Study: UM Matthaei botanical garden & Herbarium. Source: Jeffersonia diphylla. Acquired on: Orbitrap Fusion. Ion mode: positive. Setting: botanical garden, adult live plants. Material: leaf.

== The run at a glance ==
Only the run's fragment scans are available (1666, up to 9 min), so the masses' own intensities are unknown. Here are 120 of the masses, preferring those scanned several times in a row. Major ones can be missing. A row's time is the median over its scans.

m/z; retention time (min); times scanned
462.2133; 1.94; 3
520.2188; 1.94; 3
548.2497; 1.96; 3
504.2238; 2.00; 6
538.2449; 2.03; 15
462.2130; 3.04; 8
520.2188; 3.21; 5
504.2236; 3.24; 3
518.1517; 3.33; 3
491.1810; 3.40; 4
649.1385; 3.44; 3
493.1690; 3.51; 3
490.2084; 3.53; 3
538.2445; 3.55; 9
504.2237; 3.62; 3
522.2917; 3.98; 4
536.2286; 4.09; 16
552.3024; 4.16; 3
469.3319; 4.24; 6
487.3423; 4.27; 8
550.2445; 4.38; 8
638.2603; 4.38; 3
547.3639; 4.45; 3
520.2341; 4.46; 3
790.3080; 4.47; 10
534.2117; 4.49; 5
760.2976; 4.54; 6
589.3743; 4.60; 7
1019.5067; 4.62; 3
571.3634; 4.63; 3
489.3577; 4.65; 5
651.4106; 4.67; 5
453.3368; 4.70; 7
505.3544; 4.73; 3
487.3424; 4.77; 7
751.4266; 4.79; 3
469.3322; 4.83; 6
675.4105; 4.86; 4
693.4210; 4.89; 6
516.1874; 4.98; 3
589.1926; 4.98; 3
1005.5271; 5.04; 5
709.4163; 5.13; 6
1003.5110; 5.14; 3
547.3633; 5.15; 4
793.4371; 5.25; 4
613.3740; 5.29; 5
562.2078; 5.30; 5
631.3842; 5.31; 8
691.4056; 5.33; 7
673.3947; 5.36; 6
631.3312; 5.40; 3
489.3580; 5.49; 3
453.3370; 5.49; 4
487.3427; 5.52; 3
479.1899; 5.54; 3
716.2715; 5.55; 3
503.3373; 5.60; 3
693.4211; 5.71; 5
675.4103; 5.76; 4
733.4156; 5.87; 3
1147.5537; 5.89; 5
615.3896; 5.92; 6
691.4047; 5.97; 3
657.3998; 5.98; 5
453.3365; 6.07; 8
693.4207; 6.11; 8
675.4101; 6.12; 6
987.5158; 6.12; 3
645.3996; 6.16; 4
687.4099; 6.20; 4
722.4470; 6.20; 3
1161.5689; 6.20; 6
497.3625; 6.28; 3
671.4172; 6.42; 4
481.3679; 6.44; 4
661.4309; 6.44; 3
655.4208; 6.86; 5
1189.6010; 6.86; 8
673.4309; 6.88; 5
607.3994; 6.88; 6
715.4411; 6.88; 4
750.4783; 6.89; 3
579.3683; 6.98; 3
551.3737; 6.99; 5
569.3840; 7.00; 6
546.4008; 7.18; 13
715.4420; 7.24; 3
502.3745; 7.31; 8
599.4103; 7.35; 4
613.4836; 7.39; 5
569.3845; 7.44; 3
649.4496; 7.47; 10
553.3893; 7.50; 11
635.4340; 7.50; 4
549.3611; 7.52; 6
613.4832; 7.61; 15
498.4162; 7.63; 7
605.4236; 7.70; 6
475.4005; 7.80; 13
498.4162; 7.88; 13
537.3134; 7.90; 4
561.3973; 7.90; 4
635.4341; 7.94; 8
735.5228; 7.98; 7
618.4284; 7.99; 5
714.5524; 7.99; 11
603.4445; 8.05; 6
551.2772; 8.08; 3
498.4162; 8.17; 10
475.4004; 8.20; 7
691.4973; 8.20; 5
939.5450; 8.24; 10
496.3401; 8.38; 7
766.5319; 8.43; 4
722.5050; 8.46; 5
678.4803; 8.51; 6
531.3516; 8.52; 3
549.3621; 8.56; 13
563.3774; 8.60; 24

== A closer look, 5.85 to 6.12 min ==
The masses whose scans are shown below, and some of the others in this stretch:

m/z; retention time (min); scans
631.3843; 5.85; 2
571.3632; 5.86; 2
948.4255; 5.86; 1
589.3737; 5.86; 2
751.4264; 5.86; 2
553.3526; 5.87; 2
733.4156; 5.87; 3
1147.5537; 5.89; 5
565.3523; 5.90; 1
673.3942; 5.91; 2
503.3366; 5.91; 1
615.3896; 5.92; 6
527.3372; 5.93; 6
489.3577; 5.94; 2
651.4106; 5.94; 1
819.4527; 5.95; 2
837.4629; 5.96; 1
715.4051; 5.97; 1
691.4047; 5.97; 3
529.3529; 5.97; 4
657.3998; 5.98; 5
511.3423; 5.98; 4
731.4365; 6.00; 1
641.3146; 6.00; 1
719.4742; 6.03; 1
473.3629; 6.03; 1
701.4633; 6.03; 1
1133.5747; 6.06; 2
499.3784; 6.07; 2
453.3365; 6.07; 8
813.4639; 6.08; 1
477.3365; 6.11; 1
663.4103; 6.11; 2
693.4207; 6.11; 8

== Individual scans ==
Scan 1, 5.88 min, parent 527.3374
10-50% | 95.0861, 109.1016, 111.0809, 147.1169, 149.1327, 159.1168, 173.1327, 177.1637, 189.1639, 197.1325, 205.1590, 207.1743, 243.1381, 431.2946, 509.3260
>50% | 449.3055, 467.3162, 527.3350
The ion is C32H47O6+.

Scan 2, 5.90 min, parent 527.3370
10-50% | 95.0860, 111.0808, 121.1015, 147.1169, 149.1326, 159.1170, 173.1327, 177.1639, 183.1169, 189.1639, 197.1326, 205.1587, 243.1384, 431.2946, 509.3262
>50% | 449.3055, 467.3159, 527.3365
Fragments: 467.3159 C30H43O4+, 449.3055 C30H41O3+, 431.2946 C30H39O2+, 111.0808 C7H11O+. The ion is C32H47O6+.

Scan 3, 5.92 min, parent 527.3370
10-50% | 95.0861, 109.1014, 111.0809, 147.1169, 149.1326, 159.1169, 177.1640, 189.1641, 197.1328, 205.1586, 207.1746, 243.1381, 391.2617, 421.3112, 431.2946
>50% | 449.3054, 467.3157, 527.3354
Fragments: 467.3157 C30H43O4+, 449.3054 C30H41O3+, 431.2946 C30H39O2+, 111.0809 C7H11O+. The ion is C32H47O6+.

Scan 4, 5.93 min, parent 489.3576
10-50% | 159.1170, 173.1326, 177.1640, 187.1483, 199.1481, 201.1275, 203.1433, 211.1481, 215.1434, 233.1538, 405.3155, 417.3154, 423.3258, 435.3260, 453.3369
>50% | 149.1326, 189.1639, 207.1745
Peaks explained: 435.3260 C30H43O2+, 423.3258 C29H43O2+, 207.1745 C14H23O+, 201.1275 C14H17O+. The ion is C30H49O5+.

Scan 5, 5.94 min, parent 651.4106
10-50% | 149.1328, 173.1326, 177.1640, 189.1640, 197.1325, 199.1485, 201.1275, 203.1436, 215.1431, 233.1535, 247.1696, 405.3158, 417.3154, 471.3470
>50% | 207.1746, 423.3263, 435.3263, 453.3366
Fragments: 453.3366 C30H45O3+, 423.3263 C29H43O2+, 207.1746 C14H23O+. C36H59O10+; most likely C36H58O10 as [M+H]+. No structure assigned.

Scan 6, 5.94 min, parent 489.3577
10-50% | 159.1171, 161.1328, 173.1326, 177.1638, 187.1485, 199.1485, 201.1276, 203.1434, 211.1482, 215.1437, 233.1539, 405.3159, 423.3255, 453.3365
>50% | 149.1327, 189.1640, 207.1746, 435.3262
Assigned ions: 435.3262 C30H43O2+, 207.1746 C14H23O+. The ion is C30H49O5+.

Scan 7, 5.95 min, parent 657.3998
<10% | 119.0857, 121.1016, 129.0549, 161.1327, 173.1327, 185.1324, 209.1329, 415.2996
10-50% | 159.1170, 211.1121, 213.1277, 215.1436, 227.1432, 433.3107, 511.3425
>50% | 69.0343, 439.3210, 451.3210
Fragment formulas: 451.3210 C30H43O3+, 439.3210 C29H43O3+, 69.0343 C4H5O+. The ion is C38H57O9+.

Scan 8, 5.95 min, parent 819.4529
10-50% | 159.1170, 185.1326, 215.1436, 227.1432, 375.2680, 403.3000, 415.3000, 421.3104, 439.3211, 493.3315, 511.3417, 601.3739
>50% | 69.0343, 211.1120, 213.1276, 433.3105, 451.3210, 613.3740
The ion is C44H67O14+.

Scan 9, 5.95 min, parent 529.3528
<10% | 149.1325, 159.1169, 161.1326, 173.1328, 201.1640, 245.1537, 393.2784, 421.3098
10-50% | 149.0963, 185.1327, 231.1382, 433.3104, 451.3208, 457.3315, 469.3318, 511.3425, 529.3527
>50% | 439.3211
Peaks explained: 469.3318 C30H45O4+, 451.3208 C30H43O3+, 439.3211 C29H43O3+, 231.1382 C15H19O2+. The ion is C32H49O6+.

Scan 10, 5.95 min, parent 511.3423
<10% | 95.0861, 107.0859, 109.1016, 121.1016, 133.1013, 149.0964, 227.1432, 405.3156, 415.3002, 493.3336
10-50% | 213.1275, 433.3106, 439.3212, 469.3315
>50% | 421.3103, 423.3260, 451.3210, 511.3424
The ion is C32H47O5+.

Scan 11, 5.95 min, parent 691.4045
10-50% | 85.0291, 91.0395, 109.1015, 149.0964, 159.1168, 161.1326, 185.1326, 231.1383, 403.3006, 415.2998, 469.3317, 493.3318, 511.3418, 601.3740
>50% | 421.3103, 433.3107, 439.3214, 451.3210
Fragments: 511.3418 C32H47O5+, 469.3317 C30H45O4+, 451.3210 C30H43O3+, 439.3214 C29H43O3+, 433.3107 C30H41O2+, 421.3103 C29H41O2+. The ion is C38H59O11+.

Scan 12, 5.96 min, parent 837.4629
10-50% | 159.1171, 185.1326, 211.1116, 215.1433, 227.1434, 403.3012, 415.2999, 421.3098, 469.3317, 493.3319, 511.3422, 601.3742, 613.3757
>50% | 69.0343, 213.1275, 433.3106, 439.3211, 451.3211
Best ion formula, uncertain: C44H69O15+.

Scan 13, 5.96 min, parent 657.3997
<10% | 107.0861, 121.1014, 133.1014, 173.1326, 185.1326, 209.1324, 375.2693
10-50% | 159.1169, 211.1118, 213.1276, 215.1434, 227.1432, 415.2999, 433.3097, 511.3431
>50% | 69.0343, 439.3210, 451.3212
The ion is C38H57O9+.

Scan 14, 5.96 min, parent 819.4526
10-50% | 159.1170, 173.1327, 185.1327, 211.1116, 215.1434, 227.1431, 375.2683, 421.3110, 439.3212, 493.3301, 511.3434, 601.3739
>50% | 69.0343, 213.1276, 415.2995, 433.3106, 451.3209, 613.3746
Assigned product ions: 613.3746 C36H53O8+, 451.3209 C30H43O3+, 433.3106 C30H41O2+, 415.2995 C30H39O+, 213.1276 C15H17O+, 69.0343 C4H5O+. The ion is C44H67O14+.

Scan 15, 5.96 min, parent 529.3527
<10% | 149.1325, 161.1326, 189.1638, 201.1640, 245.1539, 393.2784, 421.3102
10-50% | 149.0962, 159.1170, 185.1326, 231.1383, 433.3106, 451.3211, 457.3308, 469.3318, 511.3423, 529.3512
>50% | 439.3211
Fragments: 469.3318 C30H45O4+, 439.3211 C29H43O3+. The ion is C32H49O6+.

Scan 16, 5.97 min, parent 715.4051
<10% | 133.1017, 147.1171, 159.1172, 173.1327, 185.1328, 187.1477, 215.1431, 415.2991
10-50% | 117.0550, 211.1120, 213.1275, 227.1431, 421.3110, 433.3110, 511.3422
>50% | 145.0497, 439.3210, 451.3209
Best ion formula, uncertain: C40H59O11+.
Possible structures for C40H58O11 [M+H]+ (probability):
C=C1CC2CCC34CC5OC6C(OC7CCC(CC(=O)CC8C(CC9OC(CCC1O2)CC(C)C9=C)OC(CC(O)CO)C8C)OC7C6O3)C5O4: 13%
other: 87%

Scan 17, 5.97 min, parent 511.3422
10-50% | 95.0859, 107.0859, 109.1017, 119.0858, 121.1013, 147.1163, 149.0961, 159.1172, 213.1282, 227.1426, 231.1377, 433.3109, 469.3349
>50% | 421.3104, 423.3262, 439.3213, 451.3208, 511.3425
The ion is C32H47O5+.

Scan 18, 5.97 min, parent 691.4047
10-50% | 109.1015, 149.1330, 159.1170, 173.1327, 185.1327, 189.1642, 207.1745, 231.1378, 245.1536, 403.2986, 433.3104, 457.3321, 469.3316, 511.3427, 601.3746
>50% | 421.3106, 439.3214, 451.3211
Assigned product ions: 451.3211 C30H43O3+, 439.3214 C29H43O3+. The ion is C38H59O11+.

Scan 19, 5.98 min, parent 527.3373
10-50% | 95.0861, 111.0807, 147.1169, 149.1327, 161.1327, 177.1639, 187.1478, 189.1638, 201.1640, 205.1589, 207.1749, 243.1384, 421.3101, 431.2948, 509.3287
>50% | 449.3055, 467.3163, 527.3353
The ion is C32H47O6+.

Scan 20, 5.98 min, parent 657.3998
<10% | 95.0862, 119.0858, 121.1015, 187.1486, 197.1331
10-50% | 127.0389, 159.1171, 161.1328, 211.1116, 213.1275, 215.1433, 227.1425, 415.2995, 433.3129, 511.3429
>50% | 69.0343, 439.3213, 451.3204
The ion is C38H57O9+.

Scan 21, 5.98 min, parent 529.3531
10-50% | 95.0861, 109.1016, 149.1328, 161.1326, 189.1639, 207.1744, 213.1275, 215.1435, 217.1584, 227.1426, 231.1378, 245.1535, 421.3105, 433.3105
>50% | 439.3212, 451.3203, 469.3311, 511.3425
Assigned ions: 511.3425 C32H47O5+, 451.3203 C30H43O3+, 439.3212 C29H43O3+. The ion is C32H49O6+.

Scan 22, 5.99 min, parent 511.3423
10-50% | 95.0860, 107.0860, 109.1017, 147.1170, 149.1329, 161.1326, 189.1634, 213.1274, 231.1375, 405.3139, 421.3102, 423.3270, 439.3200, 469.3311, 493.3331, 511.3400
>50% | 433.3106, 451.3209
The ion is C32H47O5+.

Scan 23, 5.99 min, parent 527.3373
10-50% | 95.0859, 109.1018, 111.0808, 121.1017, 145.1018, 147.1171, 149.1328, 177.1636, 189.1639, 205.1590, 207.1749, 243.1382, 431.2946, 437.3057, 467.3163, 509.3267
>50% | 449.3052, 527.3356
Assigned product ions: 509.3267 C32H45O5+, 467.3163 C30H43O4+, 449.3052 C30H41O3+, 431.2946 C30H39O2+. The ion is C32H47O6+.

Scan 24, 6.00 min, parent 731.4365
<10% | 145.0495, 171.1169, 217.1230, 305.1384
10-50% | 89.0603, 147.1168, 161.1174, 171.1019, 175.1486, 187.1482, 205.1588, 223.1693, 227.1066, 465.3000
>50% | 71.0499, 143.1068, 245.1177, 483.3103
Assigned ions: 483.3103 C30H43O5+, 245.1177 C15H17O3+, 143.1068 C8H15O2+, 71.0499 C4H7O+. C41H63O11+; most likely C41H62O11 as [M+H]+. No structure assigned.

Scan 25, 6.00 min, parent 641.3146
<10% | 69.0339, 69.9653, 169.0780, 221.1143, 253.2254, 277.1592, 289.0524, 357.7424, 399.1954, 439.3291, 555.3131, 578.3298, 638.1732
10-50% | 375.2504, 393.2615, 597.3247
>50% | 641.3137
Precursor loses CO2 to 597.3247, C3H2O3 to 555.3131. Fragments: 597.3247 C29H50NaO11+, 555.3131 C27H48NaO10+, 393.2615 C21H38NaO5+, 375.2504 C21H36NaO4+, 221.1143 C11H18NaO3+. C30H50NaO13+; most likely C30H50O13 as [M+Na]+. No structure assigned.

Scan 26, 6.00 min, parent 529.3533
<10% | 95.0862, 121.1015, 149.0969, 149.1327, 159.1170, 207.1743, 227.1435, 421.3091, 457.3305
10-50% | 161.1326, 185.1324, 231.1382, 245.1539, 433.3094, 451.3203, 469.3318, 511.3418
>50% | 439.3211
Peaks explained: 511.3418 C32H47O5+, 469.3318 C30H45O4+, 451.3203 C30H43O3+, 439.3211 C29H43O3+. The ion is C32H49O6+.

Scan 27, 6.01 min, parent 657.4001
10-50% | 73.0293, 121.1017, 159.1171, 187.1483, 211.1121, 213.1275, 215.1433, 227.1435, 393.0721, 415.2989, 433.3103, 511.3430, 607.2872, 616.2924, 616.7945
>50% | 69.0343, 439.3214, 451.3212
The ion is C38H57O9+.

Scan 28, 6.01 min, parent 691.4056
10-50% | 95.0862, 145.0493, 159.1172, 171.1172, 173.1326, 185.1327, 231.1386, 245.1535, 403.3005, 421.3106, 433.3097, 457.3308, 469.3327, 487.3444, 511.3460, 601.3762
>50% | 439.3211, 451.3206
The ion is C38H59O11+.

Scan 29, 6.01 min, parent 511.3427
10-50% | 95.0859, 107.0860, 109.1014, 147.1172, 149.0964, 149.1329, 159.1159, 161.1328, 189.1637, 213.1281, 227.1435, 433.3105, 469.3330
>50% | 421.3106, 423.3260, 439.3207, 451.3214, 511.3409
The ion is C32H47O5+.

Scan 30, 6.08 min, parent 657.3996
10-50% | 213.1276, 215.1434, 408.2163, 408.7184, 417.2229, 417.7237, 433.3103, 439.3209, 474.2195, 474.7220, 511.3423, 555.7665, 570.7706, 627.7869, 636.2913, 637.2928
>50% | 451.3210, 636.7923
Precursor loses C6H10O4 to 511.3423. Best ion formula, uncertain: C38H57O9+. Much of the strong signal is not assigned to this ion.

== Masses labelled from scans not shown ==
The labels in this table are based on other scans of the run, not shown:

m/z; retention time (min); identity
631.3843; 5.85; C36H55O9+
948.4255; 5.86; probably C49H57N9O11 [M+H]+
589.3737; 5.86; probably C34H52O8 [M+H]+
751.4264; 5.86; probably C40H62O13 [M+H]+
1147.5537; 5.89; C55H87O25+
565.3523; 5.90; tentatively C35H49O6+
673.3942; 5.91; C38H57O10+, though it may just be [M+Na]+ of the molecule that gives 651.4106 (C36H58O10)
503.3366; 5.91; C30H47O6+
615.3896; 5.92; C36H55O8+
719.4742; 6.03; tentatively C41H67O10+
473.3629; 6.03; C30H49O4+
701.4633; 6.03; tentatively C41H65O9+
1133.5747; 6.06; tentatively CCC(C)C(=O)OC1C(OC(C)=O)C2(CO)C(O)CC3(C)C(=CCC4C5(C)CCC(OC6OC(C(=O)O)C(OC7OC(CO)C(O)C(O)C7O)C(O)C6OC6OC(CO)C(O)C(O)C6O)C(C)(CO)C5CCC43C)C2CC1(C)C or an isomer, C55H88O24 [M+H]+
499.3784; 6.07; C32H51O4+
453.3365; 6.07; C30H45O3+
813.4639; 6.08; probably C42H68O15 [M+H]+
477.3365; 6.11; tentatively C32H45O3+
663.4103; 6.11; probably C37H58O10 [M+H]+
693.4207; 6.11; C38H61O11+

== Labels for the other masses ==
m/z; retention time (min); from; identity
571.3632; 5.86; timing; probably [M+H-H2O]+ of the molecule that gives 589.3737 (C34H52O8)
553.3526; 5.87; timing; probably [M+H-2H2O]+ of the molecule that gives 589.3737 (C34H52O8)
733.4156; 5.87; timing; probably [M+H-H2O]+ of the molecule that gives 751.4264 (C40H62O13)
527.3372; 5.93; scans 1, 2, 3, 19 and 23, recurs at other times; C32H47O6+ (perhaps background, or a peak's tail)
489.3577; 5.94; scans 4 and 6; C30H49O5+
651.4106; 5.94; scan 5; probably C36H58O10 [M+H]+
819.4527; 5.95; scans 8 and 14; C44H67O14+
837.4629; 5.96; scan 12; tentatively C44H69O15+
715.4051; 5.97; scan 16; tentatively C40H59O11+
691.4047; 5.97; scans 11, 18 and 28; C38H59O11+
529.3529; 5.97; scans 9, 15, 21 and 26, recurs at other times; C32H49O6+ (perhaps background, or a peak's tail)
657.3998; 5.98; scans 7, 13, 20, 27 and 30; C38H57O9+
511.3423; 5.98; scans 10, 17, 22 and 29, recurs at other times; C32H47O5+ (perhaps background, or a peak's tail)
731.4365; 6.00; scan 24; probably C41H62O11 [M+H]+
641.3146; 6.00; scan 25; probably C30H50O13 [M+Na]+

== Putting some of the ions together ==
- At 5.86 min, 3 masses probably come from one molecule, C34H52O8: 589.3737 [M+H]+, 571.3632 [M+H-H2O]+ and 553.3526 [M+H-2H2O]+.
- At 5.86 min, 2 masses probably come from one molecule, C40H62O13: 751.4264 [M+H]+ and 733.4156 [M+H-H2O]+.